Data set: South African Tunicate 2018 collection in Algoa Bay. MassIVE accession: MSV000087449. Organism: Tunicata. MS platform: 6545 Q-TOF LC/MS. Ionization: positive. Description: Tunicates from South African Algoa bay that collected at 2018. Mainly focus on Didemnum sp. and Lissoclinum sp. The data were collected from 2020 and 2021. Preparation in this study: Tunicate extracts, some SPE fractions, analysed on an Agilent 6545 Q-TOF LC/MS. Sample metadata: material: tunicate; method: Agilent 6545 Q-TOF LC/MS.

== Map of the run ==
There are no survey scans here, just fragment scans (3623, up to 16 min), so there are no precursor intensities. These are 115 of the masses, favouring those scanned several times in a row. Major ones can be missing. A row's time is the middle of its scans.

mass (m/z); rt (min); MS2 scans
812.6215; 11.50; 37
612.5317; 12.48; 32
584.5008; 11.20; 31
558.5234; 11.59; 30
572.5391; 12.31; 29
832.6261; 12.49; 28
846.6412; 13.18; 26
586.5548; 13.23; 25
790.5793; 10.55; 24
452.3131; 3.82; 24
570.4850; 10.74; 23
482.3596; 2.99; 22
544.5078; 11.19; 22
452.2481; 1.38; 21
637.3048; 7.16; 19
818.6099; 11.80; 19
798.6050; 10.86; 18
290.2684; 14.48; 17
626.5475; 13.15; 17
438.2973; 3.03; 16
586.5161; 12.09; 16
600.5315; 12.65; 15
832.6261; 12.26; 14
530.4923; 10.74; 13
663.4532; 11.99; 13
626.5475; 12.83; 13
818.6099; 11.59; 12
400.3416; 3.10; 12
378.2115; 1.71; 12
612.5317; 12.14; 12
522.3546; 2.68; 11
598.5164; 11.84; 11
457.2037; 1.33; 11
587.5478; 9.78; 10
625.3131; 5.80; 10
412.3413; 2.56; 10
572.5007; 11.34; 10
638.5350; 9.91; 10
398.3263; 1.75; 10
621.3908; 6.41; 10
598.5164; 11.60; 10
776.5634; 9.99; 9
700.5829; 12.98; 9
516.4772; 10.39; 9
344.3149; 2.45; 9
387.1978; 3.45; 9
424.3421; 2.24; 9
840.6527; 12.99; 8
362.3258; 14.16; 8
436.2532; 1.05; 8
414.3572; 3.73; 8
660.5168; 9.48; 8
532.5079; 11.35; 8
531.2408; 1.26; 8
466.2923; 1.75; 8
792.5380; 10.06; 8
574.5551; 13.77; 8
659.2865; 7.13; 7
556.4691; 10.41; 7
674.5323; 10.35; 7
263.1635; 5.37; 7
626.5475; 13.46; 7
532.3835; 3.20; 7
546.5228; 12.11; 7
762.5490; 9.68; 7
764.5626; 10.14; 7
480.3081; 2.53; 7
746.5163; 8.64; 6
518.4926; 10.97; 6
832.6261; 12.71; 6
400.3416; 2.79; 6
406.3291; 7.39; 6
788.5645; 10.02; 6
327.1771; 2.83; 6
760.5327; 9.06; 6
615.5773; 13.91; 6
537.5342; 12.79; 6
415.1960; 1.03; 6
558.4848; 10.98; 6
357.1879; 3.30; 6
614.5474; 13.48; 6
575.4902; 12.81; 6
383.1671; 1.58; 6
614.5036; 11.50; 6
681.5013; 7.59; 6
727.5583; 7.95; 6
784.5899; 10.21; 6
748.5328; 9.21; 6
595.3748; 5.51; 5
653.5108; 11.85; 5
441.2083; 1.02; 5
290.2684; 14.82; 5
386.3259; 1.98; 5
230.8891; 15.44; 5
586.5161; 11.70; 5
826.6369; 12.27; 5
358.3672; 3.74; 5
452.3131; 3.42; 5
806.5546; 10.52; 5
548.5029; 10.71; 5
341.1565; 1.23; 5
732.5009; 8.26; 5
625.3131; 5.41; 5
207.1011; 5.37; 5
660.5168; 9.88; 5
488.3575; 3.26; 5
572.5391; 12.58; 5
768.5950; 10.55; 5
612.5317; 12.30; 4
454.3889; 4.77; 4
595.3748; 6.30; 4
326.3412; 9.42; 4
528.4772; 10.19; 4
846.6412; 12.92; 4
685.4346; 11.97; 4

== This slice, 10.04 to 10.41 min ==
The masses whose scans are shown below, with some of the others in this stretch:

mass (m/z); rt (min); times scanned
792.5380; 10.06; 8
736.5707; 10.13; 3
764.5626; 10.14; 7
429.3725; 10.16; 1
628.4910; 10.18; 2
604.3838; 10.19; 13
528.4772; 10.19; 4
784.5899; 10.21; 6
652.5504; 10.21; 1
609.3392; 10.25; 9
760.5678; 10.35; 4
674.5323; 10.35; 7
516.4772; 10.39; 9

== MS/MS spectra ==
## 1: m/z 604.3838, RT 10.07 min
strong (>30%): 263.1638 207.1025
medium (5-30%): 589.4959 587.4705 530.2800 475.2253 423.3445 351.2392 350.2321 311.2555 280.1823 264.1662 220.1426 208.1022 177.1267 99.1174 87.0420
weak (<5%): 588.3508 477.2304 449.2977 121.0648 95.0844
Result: Likely Cc1cc(CCC(=O)OCCOCCOCCOC(=O)CCc2cc(C)c(O)c(C(C)(C)C)c2)cc(C(C)(C)C)c1O (C34H50O8, [M+NH4]+). Likely class: Benzene and substituted derivatives.
Peaks: 99.1174 C7H15+; 121.0648 C8H9O+; 177.1267 C12H17O+ (*Cc1cc(C)c(O)c(C(C)(C)C)c1); 207.1025 C12H15O3+; 263.1638 C16H23O3+ (*CCOC(=O)CCc1cc(C)c(O)c(C(C)(C)C)c1); 350.2321 C20H32NO4+; 351.2392 C17H35O7+; 423.3445 C26H47O4+ loss of C8H7NO4; 588.3508 C33H50NO8+ loss of CH4
Candidates for C34H50O8 [M+NH4]+, with the chance of each: 0.70 Cc1cc(CCC(=O)OCCOCCOCCOC(=O)CCc2cc(C)c(O)c(C(C)(C)C)c2)cc(C(C)(C)C)c1O; 0.05 Cc1cc(O)c(C(C)(C)C)cc1CCC(=O)OCCOCCOCCOC(=O)CCc1cc(C(C)(C)C)c(O)cc1C; 0.25 other

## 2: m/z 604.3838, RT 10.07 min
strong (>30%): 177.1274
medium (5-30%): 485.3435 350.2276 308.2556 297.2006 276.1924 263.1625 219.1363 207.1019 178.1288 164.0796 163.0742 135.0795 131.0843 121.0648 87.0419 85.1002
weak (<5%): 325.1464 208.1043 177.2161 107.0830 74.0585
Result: Tentatively Cc1cc(CCC(=O)OCCOCCOCCOC(=O)CCc2cc(C)c(O)c(C(C)(C)C)c2)cc(C(C)(C)C)c1O (C34H50O8, [M+NH4]+). Likely class: Benzene and substituted derivatives. A better scan would help confirm this.
Peaks: 85.1002 C6H13+; 121.0648 C8H9O+; 135.0795 C9H11O+; 177.1274 C12H17O+; 207.1019 C12H15O3+; 263.1625 C16H23O3+
Candidates for C34H50O8 [M+NH4]+, with the chance of each: 0.69 Cc1cc(CCC(=O)OCCOCCOCCOC(=O)CCc2cc(C)c(O)c(C(C)(C)C)c2)cc(C(C)(C)C)c1O; 0.04 Cc1cc(O)c(C(C)(C)C)cc1CCC(=O)OCCOCCOCCOC(=O)CCc1cc(C(C)(C)C)c(O)cc1C; 0.27 other

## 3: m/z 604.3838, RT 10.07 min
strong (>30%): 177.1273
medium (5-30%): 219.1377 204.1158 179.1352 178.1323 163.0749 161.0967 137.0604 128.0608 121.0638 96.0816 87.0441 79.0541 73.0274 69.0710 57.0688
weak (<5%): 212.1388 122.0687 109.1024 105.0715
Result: Likely Cc1cc(CCC(=O)OCCOCCOCCOC(=O)CCc2cc(C)c(O)c(C(C)(C)C)c2)cc(C(C)(C)C)c1O (C34H50O8, [M+NH4]+). A better scan would help confirm this.
Peaks: 57.0688 C4H9+ (*C(C)(C)C); 73.0274 C3H5O2+; 79.0541 C6H7+; 87.0441 C4H7O2+; 121.0638 C8H9O+; 137.0604 C8H9O2+; 161.0967 C11H13O+; 163.0749 C10H11O2+; 177.1273 C12H17O+ (*Cc1cc(C)c(O)c(C(C)(C)C)c1); 219.1377 C14H19O2+ (*C(=O)CCc1cc(C)c(O)c(C(C)(C)C)c1)
Candidates for C34H50O8 [M+NH4]+, with the chance of each: 0.74 Cc1cc(CCC(=O)OCCOCCOCCOC(=O)CCc2cc(C)c(O)c(C(C)(C)C)c2)cc(C(C)(C)C)c1O; 0.26 other

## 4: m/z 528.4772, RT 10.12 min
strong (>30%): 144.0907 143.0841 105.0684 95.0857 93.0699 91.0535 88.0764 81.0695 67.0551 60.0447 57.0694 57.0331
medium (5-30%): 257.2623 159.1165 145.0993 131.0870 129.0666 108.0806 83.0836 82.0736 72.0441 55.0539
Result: Candidate ion formulas, none certain: C35H62NO2+, score 0.58. Top candidate: [M+H]+ of C35H61NO2. If C35H62NO2+: peaks explained: 159.1165 C12H15+, 108.0806 C7H10N+, 95.0857 C7H11+, 93.0699 C7H9+, 91.0535 C7H7+, 88.0764 C4H10NO+, 81.0695 C6H9+, 72.0441 C3H6NO+, 67.0551 C5H7+, 60.0447 C2H6NO+, 57.0694 C4H9+, 57.0331 C3H5O+, 55.0539 C4H7+. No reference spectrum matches.

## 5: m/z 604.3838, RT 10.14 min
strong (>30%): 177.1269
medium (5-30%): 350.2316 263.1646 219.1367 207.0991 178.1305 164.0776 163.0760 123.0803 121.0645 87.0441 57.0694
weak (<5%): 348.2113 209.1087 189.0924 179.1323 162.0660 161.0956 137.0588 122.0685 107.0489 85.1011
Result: Tentatively Cc1cc(CCC(=O)OCCOCCOCCOC(=O)CCc2cc(C)c(O)c(C(C)(C)C)c2)cc(C(C)(C)C)c1O (C34H50O8, [M+NH4]+). Likely class: Benzene and substituted derivatives.
Peaks: 57.0694 C4H9+; 85.1011 C6H13+; 87.0441 C4H7O2+; 121.0645 C8H9O+; 123.0803 C8H11O+; 137.0588 C8H9O2+; 163.0760 C10H11O2+; 177.1269 C12H17O+; 219.1367 C14H19O2+; 263.1646 C16H23O3+; 350.2316 C20H32NO4+
Candidates for C34H50O8 [M+NH4]+, with the chance of each: 0.69 Cc1cc(CCC(=O)OCCOCCOCCOC(=O)CCc2cc(C)c(O)c(C(C)(C)C)c2)cc(C(C)(C)C)c1O; 0.03 Cc1cc(CCC(=O)OCCOCCOCCOC(=O)CCc2cc(C)c(O)c(C(C)(C)C)c2)cc(CC(C)C)c1O; 0.28 other

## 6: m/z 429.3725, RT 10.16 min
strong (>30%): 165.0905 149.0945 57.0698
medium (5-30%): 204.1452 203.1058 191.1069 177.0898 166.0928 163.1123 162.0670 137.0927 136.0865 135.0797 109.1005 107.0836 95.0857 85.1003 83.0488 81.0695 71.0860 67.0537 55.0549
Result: The ion is C29H49O2+. Likely class: Prenol lipids.
Peaks: 55.0549 C4H7+; 57.0698 C4H9+; 67.0537 C5H7+; 71.0860 C5H11+; 81.0695 C6H9+; 83.0488 C5H7O+; 85.1003 C6H13+; 95.0857 C7H11+; 109.1005 C8H13+; 135.0797 C9H11O+; 162.0670 C10H10O2+•; 163.1123 C11H15O+; 165.0905 C10H13O2+; 191.1069 C12H15O2+; 203.1058 C13H15O2+
Candidates for C29H48O2 [M+H]+, with the chance of each: 0.37 Cc1c(C)c2c(c(C)c1O)C=CC(C)(CCCC(C)CCCC(C)CCCC(C)C)O2; 0.05 CC(=CCC1=C(C)C(=O)C(C)=C(C)C1=O)CCCC(C)CCCC(C)CCCC(C)C; 0.58 other

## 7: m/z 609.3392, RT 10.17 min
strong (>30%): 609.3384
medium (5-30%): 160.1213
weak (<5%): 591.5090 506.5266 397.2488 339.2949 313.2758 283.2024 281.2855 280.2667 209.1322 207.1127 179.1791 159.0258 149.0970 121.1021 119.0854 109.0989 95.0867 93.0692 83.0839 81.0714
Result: Tentative composition C34H50NaO8+.
Peaks: 93.0692 C7H9+; 119.0854 C9H11+; 159.0258 C4H8NaO5+; 179.1791 C13H23+; 209.1322 C16H17+; 283.2024 C18H28NaO+; 397.2488 C27H34NaO+; 609.3384 C34H50NaO8+ precursor

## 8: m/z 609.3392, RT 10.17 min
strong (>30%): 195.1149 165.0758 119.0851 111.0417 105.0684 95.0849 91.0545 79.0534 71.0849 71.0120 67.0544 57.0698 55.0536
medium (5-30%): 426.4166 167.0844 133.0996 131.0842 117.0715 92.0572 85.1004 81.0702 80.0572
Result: Tentative composition C34H50NaO8+. A better scan would help confirm this.
Peaks: 55.0536 C4H7+; 57.0698 C4H9+; 67.0544 C5H7+; 71.0120 C3H3O2+; 71.0849 C5H11+; 79.0534 C6H7+; 81.0702 C6H9+; 85.1004 C6H13+; 91.0545 C7H7+; 95.0849 C7H11+; 111.0417 C4H8NaO2+; 119.0851 C9H11+; 165.0758 C6H13O5+

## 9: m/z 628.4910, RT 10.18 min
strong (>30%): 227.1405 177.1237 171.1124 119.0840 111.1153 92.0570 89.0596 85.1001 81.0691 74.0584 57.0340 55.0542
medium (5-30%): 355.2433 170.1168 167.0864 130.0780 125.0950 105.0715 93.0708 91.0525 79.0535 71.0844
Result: Tentative composition C39H66NO5+. A better scan would help confirm this.

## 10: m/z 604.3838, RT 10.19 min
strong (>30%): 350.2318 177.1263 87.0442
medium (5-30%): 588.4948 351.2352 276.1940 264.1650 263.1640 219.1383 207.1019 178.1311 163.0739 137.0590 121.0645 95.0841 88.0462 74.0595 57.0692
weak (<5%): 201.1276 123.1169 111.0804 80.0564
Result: Tentative composition C34H54NO8+. Likely class: Benzene and substituted derivatives.
Peaks: 57.0692 C4H9+; 87.0442 C4H7O2+; 111.0804 C7H11O+; 121.0645 C8H9O+; 123.1169 C9H15+; 137.0590 C8H9O2+; 177.1263 C12H17O+; 201.1276 C14H17O+; 207.1019 C12H15O3+; 219.1383 C14H19O2+; 263.1640 C16H23O3+; 350.2318 C20H32NO4+

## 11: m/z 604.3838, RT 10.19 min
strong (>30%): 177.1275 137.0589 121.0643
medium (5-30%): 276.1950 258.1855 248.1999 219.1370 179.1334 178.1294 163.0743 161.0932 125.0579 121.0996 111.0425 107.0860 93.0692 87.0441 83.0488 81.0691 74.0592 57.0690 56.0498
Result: Tentative composition C34H54NO8+.
Peaks: 57.0690 C4H9+; 81.0691 C6H9+; 83.0488 C5H7O+; 87.0441 C4H7O2+; 93.0692 C7H9+; 107.0860 C8H11+; 121.0643 C8H9O+; 137.0589 C8H9O2+; 163.0743 C10H11O2+; 177.1275 C12H17O+; 219.1370 C14H19O2+; 248.1999 C16H26NO+; 258.1855 C17H24NO+; 276.1950 C17H26NO2+
Candidates for C34H50O8 [M+NH4]+, with the chance of each: 0.43 Cc1cc(CCC(=O)OCCOCCOCCOC(=O)CCc2cc(C)c(O)c(C(C)(C)C)c2)cc(C(C)(C)C)c1O; 0.57 other

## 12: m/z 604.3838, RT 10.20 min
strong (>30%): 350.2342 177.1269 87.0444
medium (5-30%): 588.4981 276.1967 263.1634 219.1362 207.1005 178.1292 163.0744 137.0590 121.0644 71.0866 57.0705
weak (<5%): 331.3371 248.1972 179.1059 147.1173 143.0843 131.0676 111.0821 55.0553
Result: Tentative composition C34H54NO8+. Likely class: Benzene and substituted derivatives.
Peaks: 57.0705 C4H9+; 87.0444 C4H7O2+; 121.0644 C8H9O+; 137.0590 C8H9O2+; 163.0744 C10H11O2+; 177.1269 C12H17O+; 207.1005 C12H15O3+; 263.1634 C16H23O3+; 276.1967 C17H26NO2+; 350.2342 C20H32NO4+

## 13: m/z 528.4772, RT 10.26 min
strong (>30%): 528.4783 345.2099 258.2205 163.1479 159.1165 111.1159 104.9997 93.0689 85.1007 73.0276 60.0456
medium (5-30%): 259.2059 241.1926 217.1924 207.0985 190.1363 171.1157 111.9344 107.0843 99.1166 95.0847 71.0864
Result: By mass alone: 163.1479 C12H19+, 159.1165 C12H15+, 111.1159 C8H15+, 99.1166 C7H15+, 95.0847 C7H11+, 93.0689 C7H9+, 85.1007 C6H13+, 73.0276 C3H5O2+. Formula: undetermined. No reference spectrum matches.

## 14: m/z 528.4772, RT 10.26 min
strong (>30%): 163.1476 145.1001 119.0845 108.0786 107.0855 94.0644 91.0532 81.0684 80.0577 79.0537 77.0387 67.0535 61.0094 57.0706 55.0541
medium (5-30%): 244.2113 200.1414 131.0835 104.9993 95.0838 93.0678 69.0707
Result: By mass alone: 163.1476 C12H19+, 107.0855 C8H11+, 94.0644 C6H8N+, 79.0537 C6H7+, 77.0387 C6H5+, 69.0707 C5H9+, 67.0535 C5H7+, 57.0706 C4H9+, 55.0541 C4H7+. Formula: undetermined. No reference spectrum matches.

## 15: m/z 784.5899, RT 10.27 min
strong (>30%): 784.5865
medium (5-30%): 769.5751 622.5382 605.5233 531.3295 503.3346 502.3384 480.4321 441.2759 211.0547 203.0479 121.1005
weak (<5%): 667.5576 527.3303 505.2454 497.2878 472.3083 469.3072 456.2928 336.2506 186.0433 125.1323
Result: Precursor loses C6H10O5 to 622.5382. By mass alone: 125.1323 C9H17+, 121.1005 C9H13+. Formula: undetermined. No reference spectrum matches.

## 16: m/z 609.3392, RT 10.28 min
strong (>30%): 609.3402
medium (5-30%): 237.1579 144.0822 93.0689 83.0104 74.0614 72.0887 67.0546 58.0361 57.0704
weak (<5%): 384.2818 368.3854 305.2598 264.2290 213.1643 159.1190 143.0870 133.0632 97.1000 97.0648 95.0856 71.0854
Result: Tentative composition C34H50NaO8+. A better scan would help confirm this.
Peaks: 57.0704 C4H9+; 67.0546 C5H7+; 71.0854 C5H11+; 83.0104 C2H4NaO2+; 93.0689 C7H9+; 95.0856 C7H11+; 97.0648 C6H9O+; 133.0632 C7H10NaO+; 213.1643 C16H21+; 609.3402 C34H50NaO8+ precursor

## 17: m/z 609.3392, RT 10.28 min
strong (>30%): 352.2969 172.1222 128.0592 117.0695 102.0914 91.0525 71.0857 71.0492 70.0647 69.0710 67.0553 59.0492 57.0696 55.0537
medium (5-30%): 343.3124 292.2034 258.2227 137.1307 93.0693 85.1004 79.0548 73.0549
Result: By mass alone: 117.0695 C9H9+, 102.0914 C5H12NO+, 93.0693 C7H9+, 85.1004 C6H13+, 79.0548 C6H7+, 71.0857 C5H11+, 71.0492 C4H7O+, 70.0647 C4H8N+, 59.0492 C3H7O+, 57.0696 C4H9+, 55.0537 C4H7+. Often a marker: 70.0647 (proline immonium); isomers are possible. Formula: undetermined. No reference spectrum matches.

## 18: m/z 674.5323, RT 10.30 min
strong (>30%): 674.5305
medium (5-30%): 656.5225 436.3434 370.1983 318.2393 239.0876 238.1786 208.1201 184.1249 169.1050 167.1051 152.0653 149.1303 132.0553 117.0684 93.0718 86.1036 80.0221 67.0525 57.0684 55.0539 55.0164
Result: Tentative composition C39H73NNaO6+. This ion alone may not settle the call.
Peaks: 55.0164 CH4NaO+; 55.0539 C4H7+; 167.1051 C8H16NaO2+; 184.1249 C14H16+•; 238.1786 C12H25NNaO2+; 239.0876 C10H16NaO5+; 318.2393 C18H33NNaO2+; 436.3434 C26H46NO4+; 656.5225 C39H71NNaO5+ loss of H2O; 674.5305 C39H73NNaO6+ precursor

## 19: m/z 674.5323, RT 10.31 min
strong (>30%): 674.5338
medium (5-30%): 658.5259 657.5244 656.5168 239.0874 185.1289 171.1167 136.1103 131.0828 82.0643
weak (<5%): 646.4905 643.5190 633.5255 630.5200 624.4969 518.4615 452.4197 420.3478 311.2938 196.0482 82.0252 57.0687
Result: Tentative composition C39H73NNaO6+. This ion alone may not settle the call.

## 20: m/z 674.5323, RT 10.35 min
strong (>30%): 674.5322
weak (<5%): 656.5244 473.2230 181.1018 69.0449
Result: Tentative composition C39H73NNaO6+. This ion alone may not settle the call.
Peaks: 181.1018 C14H13+; 656.5244 C39H71NNaO5+ loss of H2O; 674.5322 C39H73NNaO6+ precursor

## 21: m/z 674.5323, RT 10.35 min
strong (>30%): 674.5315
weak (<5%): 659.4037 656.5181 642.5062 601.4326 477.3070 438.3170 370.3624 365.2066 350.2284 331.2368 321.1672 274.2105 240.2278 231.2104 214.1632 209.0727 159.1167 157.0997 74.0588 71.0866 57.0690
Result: Tentative composition C39H73NNaO6+. This ion alone may not settle the call.

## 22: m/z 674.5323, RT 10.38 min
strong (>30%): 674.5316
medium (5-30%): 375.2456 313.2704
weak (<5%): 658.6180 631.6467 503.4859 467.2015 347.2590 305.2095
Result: Tentative composition C39H73NNaO6+. This ion alone may not settle the call.

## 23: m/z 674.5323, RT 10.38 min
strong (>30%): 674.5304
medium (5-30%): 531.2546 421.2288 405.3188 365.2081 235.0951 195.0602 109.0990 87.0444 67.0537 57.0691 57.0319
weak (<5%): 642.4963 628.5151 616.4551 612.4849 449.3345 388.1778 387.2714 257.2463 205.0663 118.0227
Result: By mass alone: 87.0444 C4H7O2+, 67.0537 C5H7+, 57.0691 C4H9+. Formula: undetermined. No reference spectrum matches.

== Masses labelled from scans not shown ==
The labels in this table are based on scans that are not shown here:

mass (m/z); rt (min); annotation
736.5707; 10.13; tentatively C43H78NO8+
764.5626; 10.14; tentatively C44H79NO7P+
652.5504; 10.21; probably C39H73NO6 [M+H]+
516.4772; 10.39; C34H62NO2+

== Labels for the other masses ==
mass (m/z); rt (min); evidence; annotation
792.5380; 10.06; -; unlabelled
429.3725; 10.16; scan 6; C29H49O2+
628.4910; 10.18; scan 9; tentatively C39H66NO5+
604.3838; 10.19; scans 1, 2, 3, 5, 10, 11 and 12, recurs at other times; likely Cc1cc(CCC(=O)OCCOCCOCCOC(=O)CCc2cc(C)c(O)c(C(C)(C)C)c2)cc(C(C)(C)C)c1O, C34H50O8 [M+NH4]+, usually a lab contaminant (perhaps background, or a peak's tail)
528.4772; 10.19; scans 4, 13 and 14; unlabelled
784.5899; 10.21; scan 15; unlabelled
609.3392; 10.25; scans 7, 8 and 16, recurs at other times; tentatively C34H50NaO8+ (perhaps background, or a peak's tail)
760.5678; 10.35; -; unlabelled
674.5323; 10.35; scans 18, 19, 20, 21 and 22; tentatively C39H73NNaO6+